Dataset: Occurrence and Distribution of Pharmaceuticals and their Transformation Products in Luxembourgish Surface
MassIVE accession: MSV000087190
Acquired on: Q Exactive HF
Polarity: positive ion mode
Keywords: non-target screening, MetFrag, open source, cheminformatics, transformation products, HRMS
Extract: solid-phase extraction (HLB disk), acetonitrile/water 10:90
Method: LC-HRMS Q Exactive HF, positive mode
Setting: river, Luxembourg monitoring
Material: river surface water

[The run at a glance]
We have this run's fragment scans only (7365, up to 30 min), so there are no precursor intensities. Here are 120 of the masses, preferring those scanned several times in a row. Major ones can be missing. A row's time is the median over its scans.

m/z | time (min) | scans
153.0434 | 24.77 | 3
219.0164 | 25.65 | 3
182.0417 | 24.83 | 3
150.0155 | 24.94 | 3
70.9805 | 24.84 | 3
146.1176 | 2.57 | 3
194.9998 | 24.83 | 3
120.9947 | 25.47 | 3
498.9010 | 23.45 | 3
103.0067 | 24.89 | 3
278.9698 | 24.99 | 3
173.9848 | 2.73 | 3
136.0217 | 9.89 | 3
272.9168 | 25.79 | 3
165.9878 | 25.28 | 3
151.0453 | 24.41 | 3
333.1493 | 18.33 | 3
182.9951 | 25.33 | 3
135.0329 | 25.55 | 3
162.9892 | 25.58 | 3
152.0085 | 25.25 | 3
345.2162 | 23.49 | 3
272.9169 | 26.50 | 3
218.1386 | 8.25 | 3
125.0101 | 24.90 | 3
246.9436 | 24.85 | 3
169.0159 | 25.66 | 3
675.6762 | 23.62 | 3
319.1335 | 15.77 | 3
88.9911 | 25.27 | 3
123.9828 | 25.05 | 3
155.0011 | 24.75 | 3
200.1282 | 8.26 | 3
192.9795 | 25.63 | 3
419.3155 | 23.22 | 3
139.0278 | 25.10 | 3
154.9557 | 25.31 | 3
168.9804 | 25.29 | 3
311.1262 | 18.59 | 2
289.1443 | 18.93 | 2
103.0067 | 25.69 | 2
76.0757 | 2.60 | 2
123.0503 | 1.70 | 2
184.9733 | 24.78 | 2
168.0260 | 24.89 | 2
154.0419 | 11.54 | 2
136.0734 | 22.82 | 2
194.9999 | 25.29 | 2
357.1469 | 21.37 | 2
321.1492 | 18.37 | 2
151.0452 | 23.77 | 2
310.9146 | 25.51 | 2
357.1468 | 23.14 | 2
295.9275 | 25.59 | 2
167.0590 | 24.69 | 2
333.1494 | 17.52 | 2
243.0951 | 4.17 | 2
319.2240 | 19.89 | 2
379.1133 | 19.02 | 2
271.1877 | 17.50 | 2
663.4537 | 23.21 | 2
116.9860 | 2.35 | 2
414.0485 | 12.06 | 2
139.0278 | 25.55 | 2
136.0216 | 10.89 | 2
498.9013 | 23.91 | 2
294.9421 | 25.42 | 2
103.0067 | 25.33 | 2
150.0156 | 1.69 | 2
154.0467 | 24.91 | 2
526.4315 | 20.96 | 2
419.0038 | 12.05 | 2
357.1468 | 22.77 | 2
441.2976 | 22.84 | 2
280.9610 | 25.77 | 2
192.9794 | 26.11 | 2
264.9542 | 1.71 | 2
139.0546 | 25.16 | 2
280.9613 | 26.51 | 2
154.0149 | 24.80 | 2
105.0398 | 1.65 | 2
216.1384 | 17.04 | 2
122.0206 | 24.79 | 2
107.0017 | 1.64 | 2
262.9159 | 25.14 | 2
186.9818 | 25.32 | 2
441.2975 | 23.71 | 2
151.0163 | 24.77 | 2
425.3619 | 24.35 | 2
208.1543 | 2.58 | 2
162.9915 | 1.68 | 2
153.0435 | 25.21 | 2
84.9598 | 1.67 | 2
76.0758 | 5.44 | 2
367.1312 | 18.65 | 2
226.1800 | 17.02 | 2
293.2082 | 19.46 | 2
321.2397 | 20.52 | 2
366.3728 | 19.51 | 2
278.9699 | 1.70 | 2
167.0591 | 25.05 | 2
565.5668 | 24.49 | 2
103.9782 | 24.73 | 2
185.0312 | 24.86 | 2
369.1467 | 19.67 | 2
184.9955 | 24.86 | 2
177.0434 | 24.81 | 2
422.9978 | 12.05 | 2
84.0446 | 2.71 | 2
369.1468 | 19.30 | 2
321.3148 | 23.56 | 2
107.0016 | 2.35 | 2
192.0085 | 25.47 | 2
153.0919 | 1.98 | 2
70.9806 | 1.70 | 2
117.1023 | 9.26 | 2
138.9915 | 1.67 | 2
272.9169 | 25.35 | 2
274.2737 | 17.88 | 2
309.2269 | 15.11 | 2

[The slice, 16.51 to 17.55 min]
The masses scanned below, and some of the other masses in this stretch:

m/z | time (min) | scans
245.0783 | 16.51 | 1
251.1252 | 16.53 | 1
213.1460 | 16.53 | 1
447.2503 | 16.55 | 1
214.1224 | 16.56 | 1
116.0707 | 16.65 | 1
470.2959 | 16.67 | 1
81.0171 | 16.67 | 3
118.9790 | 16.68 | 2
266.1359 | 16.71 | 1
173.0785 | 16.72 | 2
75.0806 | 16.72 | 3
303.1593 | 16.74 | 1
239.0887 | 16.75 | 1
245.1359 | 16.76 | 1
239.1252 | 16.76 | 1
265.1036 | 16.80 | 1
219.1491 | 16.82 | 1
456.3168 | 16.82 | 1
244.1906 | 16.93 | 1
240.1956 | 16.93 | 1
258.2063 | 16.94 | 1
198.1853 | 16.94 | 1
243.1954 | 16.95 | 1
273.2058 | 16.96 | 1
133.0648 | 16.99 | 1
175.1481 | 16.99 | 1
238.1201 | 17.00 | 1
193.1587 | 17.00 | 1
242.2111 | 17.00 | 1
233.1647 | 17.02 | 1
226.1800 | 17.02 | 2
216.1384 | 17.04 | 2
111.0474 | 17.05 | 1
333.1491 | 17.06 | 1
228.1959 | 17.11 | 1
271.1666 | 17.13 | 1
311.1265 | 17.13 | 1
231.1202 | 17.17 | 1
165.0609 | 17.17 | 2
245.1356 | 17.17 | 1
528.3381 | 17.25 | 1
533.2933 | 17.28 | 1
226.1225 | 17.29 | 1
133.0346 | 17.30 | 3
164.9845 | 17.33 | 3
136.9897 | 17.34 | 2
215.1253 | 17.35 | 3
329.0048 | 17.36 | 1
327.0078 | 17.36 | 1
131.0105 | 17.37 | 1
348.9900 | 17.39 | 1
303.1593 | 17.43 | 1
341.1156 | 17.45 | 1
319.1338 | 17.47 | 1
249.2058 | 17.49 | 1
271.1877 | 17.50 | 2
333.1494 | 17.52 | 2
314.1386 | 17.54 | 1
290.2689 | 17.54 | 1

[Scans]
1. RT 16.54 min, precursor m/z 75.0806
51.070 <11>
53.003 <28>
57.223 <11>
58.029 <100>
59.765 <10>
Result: Likely formula C4H10O ([M+H]+, ion C4H11O+).

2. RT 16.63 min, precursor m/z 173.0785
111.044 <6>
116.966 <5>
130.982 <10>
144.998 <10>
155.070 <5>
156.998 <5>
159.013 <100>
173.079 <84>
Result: Ion formula probably C6H14NaO4+. Another ion of the same compound would help confirm this. Some main peaks are unassigned, so the spectrum may be mixed.

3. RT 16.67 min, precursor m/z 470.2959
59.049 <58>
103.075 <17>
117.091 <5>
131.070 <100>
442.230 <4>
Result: Likely formula C21H40O10 ([M+NH4]+, ion C21H44NO10+). Confidence 0.82.
Annotated peaks:
59.049: C3H7O+
103.075: C5H11O2+
117.091: C6H13O2+
131.070: C6H11O3+

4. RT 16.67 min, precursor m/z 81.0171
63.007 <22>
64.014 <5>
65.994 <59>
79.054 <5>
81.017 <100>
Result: Precursor loses H2O to 63.007.

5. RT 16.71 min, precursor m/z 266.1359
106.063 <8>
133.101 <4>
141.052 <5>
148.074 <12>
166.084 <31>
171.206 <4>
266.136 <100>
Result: [M+Na]+ of C12H21NO4; a weak lead is Icaridin acid, CCC(C)OC(=O)N1CCCCC1CC(=O)O or something close to it. Confidence 0.57.
Annotated peaks:
106.063: C5H9NNa+
133.101: C10H13+
141.052: C5H10NaO3+
148.074: C7H11NNaO+
166.084: C7H13NNaO2+
266.136: C12H21NNaO4+ precursor

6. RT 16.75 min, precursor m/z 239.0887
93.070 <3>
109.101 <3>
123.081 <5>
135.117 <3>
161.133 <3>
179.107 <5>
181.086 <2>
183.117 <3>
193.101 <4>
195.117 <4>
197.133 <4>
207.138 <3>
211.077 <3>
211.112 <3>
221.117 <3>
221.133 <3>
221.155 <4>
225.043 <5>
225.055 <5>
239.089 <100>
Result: Ion formula probably C10H16NaO5+. Another ion of the same compound would help confirm this.

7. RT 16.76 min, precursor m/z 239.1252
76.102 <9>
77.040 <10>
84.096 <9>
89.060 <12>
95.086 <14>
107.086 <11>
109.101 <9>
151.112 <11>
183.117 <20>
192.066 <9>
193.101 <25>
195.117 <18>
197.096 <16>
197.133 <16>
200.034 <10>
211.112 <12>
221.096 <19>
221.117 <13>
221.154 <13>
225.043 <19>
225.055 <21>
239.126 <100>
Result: Ion formula probably C11H20NaO4+. Another ion of the same compound would help confirm this.

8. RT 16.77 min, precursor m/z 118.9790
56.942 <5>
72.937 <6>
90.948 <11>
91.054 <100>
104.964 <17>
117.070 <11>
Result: Precursor loses C2H4 to 90.948.

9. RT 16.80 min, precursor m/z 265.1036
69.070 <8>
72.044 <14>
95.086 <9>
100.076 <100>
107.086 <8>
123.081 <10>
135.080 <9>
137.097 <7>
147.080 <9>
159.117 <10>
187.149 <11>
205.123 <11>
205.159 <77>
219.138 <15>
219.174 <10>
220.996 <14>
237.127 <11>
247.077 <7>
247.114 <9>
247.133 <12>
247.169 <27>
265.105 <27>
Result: Fragments with one fitting formula: 137.097 C9H13O+, 123.081 C8H11O+, 107.086 C8H11+, 100.076 C5H10NO+, 95.086 C7H11+, 72.044 C3H6NO+, 69.070 C5H9+.

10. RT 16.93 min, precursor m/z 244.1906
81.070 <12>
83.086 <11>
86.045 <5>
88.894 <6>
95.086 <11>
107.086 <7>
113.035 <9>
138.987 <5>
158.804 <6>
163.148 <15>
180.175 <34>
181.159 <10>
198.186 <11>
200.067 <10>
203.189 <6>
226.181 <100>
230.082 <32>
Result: [M+H]+ of C13H25NO3; a weak lead is N-Undecanoylglycine, CCCCCCCCCCC(=O)NCC(=O)O or something close to it. Confidence 0.54.
Annotated peaks:
81.070: C6H9+
83.086: C6H11+
95.086: C7H11+
107.086: C8H11+
163.148: C12H19+
180.175: C12H22N+ loss of CH2O2 + H2O
181.159: C12H21O+ loss of CH5NO2
198.186: C12H24NO+ loss of CH2O2
226.181: C13H24NO2+ loss of H2O

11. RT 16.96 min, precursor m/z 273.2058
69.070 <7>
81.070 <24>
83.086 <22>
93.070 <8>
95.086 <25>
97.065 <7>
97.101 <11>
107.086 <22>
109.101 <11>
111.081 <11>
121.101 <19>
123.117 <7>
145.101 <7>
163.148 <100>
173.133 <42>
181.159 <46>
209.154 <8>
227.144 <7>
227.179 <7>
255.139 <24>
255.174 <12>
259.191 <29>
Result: Likely formula C15H28O4 ([M+H]+, ion C15H29O4+). Confidence 0.97.
Structure candidates for C15H28O4 [M+H]+, most likely first:
0.15 Dimethyl brassylate, COC(=O)CCCCCCCCCCCC(=O)OC
0.85 other
Annotated peaks:
69.070: C5H9+
81.070: C6H9+
83.086: C6H11+
93.070: C7H9+
95.086: C7H11+
97.065: C6H9O+
97.101: C7H13+
107.086: C8H11+
109.101: C8H13+
111.081: C7H11O+
121.101: C9H13+
123.117: C9H15+
145.101: C11H13+
163.148: C12H19+
173.133: C13H17+
181.159: C12H21O+ loss of C3H8O3
209.154: C13H21O2+
259.191: C14H27O4+ loss of CH2

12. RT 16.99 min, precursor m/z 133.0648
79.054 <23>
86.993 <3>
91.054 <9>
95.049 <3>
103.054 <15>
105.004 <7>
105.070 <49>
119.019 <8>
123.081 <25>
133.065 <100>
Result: Ion formula probably C9H9O+. This spectrum alone may not be enough to confirm it. Confidence 0.77.
Annotated peaks:
79.054: C6H7+ loss of C3H2O
91.054: C7H7+ loss of C2H2O
95.049: C6H7O+ loss of C3H2
103.054: C8H7+ loss of CH2O
105.070: C8H9+ loss of CO
133.065: C9H9O+ precursor

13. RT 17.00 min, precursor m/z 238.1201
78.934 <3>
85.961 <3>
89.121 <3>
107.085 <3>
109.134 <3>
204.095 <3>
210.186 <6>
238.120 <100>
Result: The ion is C14H17NNaO+. Another ion of the same compound would help confirm this.

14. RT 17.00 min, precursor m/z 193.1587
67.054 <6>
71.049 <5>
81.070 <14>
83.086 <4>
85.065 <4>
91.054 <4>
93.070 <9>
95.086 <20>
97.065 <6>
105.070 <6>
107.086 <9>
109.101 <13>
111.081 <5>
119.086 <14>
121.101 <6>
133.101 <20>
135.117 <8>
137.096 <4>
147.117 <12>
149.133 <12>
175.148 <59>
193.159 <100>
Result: The ion is C13H21O+. Confidence 1.00.
Annotated peaks:
67.054: C5H7+
71.049: C4H7O+
81.070: C6H9+
83.086: C6H11+
85.065: C5H9O+
91.054: C7H7+
93.070: C7H9+
95.086: C7H11+ loss of C6H10O
97.065: C6H9O+ loss of C7H12
105.070: C8H9+ loss of C5H12O
107.086: C8H11+ loss of C5H10O
109.101: C8H13+ loss of C5H8O
111.081: C7H11O+ loss of C6H10
119.086: C9H11+ loss of C4H10O
121.101: C9H13+ loss of C4H8O
133.101: C10H13+ loss of C3H8O
135.117: C10H15+ loss of C3H6O
137.096: C9H13O+ loss of C4H8
147.117: C11H15+ loss of C2H6O
149.133: C11H17+ loss of C2H4O
175.148: C13H19+ loss of H2O
193.159: C13H21O+ precursor

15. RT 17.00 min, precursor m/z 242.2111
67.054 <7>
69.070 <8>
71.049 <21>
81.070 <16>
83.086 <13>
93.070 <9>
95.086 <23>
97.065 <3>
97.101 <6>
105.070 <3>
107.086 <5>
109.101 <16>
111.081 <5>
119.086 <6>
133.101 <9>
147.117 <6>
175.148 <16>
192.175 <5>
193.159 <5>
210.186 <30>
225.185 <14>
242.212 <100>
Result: The ion is C14H28NO2+. Confidence 1.00.
Annotated peaks:
67.054: C5H7+
69.070: C5H9+
71.049: C4H7O+
81.070: C6H9+
83.086: C6H11+
93.070: C7H9+
95.086: C7H11+
97.065: C6H9O+
97.101: C7H13+
105.070: C8H9+
107.086: C8H11+
109.101: C8H13+
111.081: C7H11O+
119.086: C9H11+
133.101: C10H13+
147.117: C11H15+
175.148: C13H19+
192.175: C13H22N+
193.159: C13H21O+
210.186: C13H24NO+ loss of CH4O
225.185: C14H25O2+ loss of NH3
242.212: C14H28NO2+ precursor

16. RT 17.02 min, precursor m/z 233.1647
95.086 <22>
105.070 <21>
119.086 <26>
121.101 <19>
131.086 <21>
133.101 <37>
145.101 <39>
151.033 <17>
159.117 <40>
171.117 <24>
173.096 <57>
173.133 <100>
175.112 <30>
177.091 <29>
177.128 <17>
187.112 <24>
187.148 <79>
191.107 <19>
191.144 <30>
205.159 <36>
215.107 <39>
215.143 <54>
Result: Ion formula probably C14H21N2O+. Another ion of the same compound would help confirm this. Confidence 0.82.
Annotated peaks:
95.086: C7H11+
105.070: C8H9+
119.086: C9H11+
121.101: C9H13+
131.086: C10H11+
133.101: C10H13+
145.101: C11H13+ loss of C3H8N2O
159.117: C12H15+ loss of C2H6N2O
171.117: C13H15+ loss of CH6N2O
173.096: C12H13O+ loss of C2H8N2
173.133: C13H17+ loss of CH4N2O
175.112: C12H15O+ loss of C2H6N2
177.128: C12H17O+ loss of C2H4N2
187.112: C13H15O+ loss of CH6N2
191.144: C13H19O+ loss of CH2N2

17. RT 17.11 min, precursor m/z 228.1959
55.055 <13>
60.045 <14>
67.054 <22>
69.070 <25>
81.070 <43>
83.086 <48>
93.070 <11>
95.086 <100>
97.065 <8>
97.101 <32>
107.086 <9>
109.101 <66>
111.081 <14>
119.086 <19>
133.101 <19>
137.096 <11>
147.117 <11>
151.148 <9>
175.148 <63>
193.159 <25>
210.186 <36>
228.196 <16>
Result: The ion is C13H26NO2+. Confidence 1.00.
Annotated peaks:
55.055: C4H7+
60.045: C2H6NO+
67.054: C5H7+
69.070: C5H9+
81.070: C6H9+
83.086: C6H11+
93.070: C7H9+
95.086: C7H11+
97.065: C6H9O+
97.101: C7H13+
107.086: C8H11+
109.101: C8H13+
111.081: C7H11O+
119.086: C9H11+
133.101: C10H13+
147.117: C11H15+
151.148: C11H19+ loss of C2H7NO2
175.148: C13H19+ loss of 2 H2O + NH3
193.159: C13H21O+ loss of H2O + NH3
210.186: C13H24NO+ loss of H2O
228.196: C13H26NO2+ precursor

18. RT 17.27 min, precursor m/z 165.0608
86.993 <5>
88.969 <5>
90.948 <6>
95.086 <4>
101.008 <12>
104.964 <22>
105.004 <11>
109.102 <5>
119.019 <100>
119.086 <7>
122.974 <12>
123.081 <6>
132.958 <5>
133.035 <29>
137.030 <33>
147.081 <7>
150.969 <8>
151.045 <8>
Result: Probably not a sample metabolite as such: magnesium adduct ion, MgC4H13O5+. Confidence 0.79.

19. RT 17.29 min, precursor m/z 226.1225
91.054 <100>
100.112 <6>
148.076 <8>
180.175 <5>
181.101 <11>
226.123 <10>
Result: The ion is C15H16NO+. Confidence 1.00.
Annotated peaks:
91.054: C7H7+
148.076: C9H10NO+ loss of C6H6
181.101: C14H13+ loss of CH3NO
226.123: C15H16NO+ precursor

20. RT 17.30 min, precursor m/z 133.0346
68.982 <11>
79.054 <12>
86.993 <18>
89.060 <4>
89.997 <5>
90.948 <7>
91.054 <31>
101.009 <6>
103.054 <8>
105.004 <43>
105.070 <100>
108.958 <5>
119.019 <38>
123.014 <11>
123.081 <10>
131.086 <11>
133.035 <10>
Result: Probably not a sample metabolite as such: magnesium adduct ion, MgC3H9O4+. Confidence 0.83.

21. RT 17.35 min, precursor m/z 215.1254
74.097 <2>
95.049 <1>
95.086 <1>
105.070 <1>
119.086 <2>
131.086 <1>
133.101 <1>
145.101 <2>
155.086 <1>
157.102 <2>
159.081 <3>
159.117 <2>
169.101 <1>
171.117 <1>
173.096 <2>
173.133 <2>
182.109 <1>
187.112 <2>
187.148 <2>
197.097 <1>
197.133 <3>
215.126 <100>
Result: Fragments with one fitting formula: 74.097 C4H12N+.

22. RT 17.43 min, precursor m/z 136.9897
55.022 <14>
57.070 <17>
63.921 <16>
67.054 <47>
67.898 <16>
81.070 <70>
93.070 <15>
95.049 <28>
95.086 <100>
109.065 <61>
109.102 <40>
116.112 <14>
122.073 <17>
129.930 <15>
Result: Unknown.

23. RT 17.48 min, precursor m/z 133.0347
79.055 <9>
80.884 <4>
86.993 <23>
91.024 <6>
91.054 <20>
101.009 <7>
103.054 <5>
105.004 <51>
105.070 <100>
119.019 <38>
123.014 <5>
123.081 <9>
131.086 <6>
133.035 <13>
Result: Probably not a sample metabolite as such: magnesium adduct ion, MgC3H9O4+. Confidence 0.83.

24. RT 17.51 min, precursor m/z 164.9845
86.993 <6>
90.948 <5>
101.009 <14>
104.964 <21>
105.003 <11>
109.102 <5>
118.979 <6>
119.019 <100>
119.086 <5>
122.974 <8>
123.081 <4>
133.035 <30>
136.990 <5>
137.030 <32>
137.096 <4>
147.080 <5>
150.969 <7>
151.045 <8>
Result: Precursor loses C2H4O2 to 104.964.

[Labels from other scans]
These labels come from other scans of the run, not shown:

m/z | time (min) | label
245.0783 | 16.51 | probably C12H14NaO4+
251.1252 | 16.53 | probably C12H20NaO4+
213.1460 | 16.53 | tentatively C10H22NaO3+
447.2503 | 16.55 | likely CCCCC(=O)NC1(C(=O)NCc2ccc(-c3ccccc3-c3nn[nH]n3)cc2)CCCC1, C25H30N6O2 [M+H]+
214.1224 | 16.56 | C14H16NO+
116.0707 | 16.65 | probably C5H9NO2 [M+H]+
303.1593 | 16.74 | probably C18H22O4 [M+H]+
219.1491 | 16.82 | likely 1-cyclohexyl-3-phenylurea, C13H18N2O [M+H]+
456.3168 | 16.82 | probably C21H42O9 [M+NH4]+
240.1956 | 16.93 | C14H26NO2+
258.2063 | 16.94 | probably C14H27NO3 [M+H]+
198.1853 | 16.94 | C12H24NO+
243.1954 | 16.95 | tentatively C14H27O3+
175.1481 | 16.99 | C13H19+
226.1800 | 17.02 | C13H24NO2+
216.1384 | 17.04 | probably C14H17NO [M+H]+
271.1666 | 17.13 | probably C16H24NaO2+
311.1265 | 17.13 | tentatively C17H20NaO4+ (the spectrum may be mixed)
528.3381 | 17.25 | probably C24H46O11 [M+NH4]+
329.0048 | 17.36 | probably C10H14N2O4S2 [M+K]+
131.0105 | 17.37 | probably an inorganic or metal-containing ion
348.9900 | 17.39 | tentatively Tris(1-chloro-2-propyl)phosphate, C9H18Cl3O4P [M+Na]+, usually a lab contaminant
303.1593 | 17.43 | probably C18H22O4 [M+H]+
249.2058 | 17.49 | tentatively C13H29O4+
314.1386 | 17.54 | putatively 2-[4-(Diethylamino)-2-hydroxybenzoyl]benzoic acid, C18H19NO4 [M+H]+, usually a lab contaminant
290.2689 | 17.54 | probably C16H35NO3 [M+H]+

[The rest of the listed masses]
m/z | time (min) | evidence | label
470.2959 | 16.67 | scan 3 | probably C21H40O10 [M+NH4]+
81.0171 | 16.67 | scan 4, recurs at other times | unknown (perhaps background, or a peak's tail)
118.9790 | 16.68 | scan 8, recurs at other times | unknown (perhaps background, or a peak's tail)
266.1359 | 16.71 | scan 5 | tentatively Icaridin acid or an isomer, C12H21NO4 [M+Na]+
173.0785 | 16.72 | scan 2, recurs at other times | tentatively C6H14NaO4+ (the spectrum may be mixed) (perhaps background, or a peak's tail)
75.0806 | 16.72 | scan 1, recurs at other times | probably C4H10O [M+H]+ (perhaps background, or a peak's tail)
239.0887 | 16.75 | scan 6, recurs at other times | tentatively C10H16NaO5+ (perhaps background, or a peak's tail)
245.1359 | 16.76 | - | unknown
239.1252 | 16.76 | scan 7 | tentatively C11H20NaO4+
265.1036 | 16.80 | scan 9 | unknown
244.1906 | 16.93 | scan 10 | tentatively N-Undecanoylglycine or an isomer, C13H25NO3 [M+H]+
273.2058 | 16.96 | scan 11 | probably C15H28O4 [M+H]+
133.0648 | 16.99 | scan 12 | tentatively C9H9O+
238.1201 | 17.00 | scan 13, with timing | probably [M+Na]+ of the molecule that gives 216.1384 (C14H17NO)
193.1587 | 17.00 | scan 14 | C13H21O+
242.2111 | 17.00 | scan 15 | C14H28NO2+
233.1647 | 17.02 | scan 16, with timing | probably [M+NH4]+ of the molecule that gives 216.1384 (C14H17NO)
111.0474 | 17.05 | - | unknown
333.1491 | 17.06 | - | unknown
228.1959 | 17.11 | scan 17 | C13H26NO2+
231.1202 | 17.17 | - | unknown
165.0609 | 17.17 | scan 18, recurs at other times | probably a magnesium adduct ion (perhaps background, or a peak's tail)
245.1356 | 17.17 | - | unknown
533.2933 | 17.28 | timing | probably [M+Na]+ of the molecule that gives 528.3381 (C24H46O11)
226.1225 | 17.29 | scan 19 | C15H16NO+
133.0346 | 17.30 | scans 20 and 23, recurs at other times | probably a magnesium adduct ion (perhaps background, or a peak's tail)
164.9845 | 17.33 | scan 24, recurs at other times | unknown (perhaps background, or a peak's tail)
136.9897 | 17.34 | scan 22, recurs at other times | unknown (perhaps background, or a peak's tail)
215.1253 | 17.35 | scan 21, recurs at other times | unknown (perhaps background, or a peak's tail)
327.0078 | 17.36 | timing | probably [M+H]+ of the molecule that gives 348.9900 (tentatively Tris(1-chloro-2-propyl)phosphate), usually a lab contaminant
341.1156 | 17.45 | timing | probably [M+K]+ of the molecule that gives 303.1593 (C18H22O4)
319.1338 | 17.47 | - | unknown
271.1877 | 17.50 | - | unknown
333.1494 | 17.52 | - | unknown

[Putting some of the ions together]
- At 17.04 min, 3 masses probably come from one molecule, C14H17NO: 216.1384 [M+H]+, 238.1201 [M+Na]+ and 233.1647 [M+NH4]+.
- At 17.25 min, 2 masses probably come from one molecule, C24H46O11: 528.3381 [M+NH4]+ and 533.2933 [M+Na]+.
- At 17.39 min, 2 masses probably come from one molecule, tentatively Tris(1-chloro-2-propyl)phosphate (C9H18Cl3O4P), usually a lab contaminant: 348.9900 [M+Na]+ and 327.0078 [M+H]+.
- At 17.43 min, 2 masses probably come from one molecule, C18H22O4: 303.1593 [M+H]+ and 341.1156 [M+K]+.